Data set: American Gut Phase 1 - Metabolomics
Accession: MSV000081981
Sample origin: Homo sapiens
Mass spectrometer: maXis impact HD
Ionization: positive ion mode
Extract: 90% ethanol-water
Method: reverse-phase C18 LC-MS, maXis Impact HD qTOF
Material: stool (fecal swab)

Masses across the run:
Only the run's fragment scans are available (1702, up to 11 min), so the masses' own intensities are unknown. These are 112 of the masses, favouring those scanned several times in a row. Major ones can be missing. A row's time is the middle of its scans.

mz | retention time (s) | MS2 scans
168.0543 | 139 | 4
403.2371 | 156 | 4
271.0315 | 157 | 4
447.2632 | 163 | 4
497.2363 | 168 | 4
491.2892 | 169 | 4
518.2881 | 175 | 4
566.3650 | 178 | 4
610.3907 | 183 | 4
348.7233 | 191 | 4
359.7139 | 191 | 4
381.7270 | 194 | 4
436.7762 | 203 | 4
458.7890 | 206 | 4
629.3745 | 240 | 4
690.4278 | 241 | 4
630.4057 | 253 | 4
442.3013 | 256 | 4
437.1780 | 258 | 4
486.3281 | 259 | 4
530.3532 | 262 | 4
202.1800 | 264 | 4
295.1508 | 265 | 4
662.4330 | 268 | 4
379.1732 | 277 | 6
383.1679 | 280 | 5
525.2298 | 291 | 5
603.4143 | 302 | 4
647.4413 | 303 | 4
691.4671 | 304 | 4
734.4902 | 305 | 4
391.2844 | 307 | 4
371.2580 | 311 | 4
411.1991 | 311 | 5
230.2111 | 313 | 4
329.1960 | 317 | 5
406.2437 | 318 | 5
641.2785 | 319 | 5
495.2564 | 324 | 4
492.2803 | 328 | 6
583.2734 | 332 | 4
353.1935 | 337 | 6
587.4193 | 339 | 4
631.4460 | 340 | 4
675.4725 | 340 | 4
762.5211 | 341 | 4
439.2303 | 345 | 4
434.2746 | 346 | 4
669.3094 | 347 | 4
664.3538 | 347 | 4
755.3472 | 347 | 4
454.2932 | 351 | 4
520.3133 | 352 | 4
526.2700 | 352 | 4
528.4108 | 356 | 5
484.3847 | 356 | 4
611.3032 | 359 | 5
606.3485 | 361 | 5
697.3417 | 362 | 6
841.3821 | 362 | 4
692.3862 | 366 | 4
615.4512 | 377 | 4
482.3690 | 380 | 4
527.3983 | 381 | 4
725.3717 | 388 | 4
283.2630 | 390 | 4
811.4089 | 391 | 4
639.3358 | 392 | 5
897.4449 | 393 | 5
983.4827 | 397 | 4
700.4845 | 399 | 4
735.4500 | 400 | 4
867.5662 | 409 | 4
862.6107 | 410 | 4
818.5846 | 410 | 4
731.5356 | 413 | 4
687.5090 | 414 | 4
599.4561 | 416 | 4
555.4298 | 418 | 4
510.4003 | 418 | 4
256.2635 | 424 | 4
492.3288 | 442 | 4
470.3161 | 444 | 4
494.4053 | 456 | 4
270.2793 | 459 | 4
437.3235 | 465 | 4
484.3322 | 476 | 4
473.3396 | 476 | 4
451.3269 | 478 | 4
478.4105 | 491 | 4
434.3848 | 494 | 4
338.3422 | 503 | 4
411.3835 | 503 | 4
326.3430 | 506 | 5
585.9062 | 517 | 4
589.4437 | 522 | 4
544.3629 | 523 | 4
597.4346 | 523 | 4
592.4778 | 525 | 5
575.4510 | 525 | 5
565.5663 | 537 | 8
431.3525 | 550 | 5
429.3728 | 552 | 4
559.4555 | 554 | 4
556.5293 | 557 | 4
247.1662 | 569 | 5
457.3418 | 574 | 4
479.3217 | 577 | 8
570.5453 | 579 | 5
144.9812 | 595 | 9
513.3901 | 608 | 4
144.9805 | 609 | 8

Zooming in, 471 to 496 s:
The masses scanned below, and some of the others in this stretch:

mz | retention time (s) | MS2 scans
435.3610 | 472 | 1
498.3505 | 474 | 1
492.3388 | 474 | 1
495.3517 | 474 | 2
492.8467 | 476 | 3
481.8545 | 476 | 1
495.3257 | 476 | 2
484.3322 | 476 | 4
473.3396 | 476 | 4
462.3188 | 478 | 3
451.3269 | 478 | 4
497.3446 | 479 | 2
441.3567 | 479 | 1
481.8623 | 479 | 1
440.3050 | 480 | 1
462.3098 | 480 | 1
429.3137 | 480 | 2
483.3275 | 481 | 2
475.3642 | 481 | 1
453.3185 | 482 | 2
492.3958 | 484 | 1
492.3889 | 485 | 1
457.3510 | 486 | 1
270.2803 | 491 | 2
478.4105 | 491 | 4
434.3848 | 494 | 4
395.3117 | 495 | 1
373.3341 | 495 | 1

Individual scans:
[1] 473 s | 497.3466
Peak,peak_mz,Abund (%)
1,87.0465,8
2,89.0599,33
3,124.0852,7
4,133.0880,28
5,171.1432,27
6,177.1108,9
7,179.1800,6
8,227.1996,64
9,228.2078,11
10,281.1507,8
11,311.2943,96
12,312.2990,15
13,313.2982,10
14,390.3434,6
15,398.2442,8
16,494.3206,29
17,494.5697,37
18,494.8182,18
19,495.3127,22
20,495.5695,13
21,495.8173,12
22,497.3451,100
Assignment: Ion formula probably C28H49O7+. A better scan would help confirm this.

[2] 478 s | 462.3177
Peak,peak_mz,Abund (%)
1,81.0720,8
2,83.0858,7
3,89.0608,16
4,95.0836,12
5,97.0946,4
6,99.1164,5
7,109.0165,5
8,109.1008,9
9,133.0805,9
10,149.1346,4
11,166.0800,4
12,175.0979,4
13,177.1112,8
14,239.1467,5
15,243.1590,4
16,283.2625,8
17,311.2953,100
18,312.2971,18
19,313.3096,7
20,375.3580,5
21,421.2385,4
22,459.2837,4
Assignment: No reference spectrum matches. No formula scored well. By mass alone: 109.1008 C8H13+, 99.1164 C7H15+, 83.0858 C6H11+.

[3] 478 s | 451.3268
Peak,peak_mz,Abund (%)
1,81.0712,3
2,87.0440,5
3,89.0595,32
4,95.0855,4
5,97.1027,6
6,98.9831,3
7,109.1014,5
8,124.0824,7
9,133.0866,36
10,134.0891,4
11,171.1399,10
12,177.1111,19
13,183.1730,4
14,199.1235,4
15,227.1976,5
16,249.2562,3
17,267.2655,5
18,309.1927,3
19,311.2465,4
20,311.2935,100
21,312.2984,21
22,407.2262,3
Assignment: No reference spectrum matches. Ranked ion formulas (unconfirmed): C23H47O8+, score 0.50. Top candidate: [M+H]+ of C23H46O8. Assuming C23H47O8+: fragments: 311.2935 C20H39O2+, 109.1014 C8H13+, 95.0855 C7H11+, 89.0595 C4H9O2+, 87.0440 C4H7O2+.

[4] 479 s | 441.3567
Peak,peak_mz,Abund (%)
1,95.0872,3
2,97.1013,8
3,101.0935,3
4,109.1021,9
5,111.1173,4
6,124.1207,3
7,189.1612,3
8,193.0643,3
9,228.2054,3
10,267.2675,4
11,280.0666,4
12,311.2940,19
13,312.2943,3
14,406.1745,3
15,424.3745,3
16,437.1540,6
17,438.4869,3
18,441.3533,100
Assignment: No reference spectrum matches. No formula scored well. By mass alone: 111.1173 C8H15+, 97.1013 C7H13+.

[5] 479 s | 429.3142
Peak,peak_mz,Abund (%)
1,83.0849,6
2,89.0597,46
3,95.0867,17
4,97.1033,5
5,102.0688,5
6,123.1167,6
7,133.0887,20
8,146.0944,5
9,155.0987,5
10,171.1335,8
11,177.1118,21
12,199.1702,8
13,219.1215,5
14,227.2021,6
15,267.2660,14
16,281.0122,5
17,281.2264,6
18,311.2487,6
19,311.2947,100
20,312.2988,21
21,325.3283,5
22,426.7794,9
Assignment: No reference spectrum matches. No formula scored well. By mass alone: 123.1167 C9H15+, 89.0597 C4H9O2+, 83.0849 C6H11+. Commonly read as 89.0597 (polyethylene glycol unit), though other structures fit.

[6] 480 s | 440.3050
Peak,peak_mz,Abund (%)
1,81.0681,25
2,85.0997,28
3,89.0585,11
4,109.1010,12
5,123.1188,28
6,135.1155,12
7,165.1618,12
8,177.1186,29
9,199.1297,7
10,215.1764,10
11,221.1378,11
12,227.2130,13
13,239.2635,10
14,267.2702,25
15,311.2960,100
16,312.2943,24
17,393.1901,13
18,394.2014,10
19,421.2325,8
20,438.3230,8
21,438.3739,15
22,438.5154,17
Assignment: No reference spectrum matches. No formula scored well. By mass alone: 109.1010 C8H13+, 89.0585 C4H9O2+.

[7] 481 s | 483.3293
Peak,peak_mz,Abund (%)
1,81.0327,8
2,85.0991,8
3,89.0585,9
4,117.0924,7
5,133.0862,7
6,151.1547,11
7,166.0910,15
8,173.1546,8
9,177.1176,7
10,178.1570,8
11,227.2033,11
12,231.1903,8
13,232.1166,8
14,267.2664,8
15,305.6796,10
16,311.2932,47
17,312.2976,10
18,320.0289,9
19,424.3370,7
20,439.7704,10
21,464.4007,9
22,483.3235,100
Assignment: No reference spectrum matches. No formula scored well. By mass alone: 89.0585 C4H9O2+. Commonly read as 89.0585 (polyethylene glycol unit), though other structures fit.

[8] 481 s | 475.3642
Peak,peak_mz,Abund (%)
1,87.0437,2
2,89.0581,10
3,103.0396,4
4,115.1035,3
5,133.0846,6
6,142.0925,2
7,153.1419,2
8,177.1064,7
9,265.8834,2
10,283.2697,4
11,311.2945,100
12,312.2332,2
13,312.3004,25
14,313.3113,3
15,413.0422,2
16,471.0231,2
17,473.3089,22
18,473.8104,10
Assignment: Ion formula probably C26H51O7+. A better scan would help confirm this. (p = 0.89).
Fragment ions: 311.2945 = C20H39O2+ loss of C6H12O5; 103.0396 = C4H7O3+

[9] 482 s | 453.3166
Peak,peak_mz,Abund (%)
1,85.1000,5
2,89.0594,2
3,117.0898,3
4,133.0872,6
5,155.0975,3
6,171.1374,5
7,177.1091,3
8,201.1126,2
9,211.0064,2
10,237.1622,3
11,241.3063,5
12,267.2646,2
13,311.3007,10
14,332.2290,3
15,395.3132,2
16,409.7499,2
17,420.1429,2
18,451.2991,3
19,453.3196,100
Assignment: Ion formula probably C24H46NaO6+. A better scan would help confirm this.

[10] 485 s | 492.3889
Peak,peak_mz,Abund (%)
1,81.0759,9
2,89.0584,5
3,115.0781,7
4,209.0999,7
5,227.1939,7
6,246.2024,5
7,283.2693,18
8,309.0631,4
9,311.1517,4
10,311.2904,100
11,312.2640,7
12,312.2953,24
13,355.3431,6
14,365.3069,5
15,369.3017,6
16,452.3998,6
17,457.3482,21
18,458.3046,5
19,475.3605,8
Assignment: Ion formula probably C26H54NO7+. This ion alone may not settle the call.

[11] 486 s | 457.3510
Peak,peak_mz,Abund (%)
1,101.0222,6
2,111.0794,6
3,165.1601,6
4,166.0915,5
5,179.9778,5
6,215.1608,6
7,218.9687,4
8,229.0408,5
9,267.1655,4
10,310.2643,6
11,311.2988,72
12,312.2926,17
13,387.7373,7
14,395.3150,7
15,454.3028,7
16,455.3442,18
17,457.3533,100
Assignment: Ion formula probably C26H49O6+. A better scan would help confirm this.

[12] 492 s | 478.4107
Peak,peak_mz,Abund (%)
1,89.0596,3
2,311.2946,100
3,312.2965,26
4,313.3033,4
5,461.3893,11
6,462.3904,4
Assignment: The ion is C26H56NO6+. Some main peaks are unassigned, so the spectrum may be mixed.

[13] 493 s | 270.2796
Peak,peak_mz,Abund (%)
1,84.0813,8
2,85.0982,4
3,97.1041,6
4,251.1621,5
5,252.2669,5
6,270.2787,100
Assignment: Likely formula C17H35NO ([M+H]+, ion C17H36NO+).

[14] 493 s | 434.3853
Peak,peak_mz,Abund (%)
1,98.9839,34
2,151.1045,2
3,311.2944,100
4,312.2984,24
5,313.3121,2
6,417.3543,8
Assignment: The ion is C24H52NO5+. Some main peaks are unassigned, so the spectrum may be mixed.

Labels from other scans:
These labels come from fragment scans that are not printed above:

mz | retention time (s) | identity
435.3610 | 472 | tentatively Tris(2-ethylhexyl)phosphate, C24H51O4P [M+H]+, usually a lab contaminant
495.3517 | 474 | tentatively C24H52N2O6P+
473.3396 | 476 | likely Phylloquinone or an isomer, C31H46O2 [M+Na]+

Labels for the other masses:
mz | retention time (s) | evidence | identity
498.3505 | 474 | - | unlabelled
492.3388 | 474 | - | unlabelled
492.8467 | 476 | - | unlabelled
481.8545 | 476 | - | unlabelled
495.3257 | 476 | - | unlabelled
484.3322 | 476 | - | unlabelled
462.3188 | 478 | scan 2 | unlabelled
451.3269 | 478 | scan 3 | unlabelled
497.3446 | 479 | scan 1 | tentatively C28H49O7+
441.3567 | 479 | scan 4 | unlabelled
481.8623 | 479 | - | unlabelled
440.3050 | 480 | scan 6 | unlabelled
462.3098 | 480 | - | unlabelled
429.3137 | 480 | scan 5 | unlabelled
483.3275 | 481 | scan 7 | unlabelled
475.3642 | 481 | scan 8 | tentatively C26H51O7+
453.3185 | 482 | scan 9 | tentatively C24H46NaO6+
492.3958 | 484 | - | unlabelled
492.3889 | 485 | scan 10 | tentatively C26H54NO7+
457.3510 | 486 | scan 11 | tentatively C26H49O6+
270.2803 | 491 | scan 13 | probably C17H35NO [M+H]+
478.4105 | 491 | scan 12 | probably C26H56NO6+ (the spectrum may be mixed)
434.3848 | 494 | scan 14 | probably C24H52NO5+ (the spectrum may be mixed)
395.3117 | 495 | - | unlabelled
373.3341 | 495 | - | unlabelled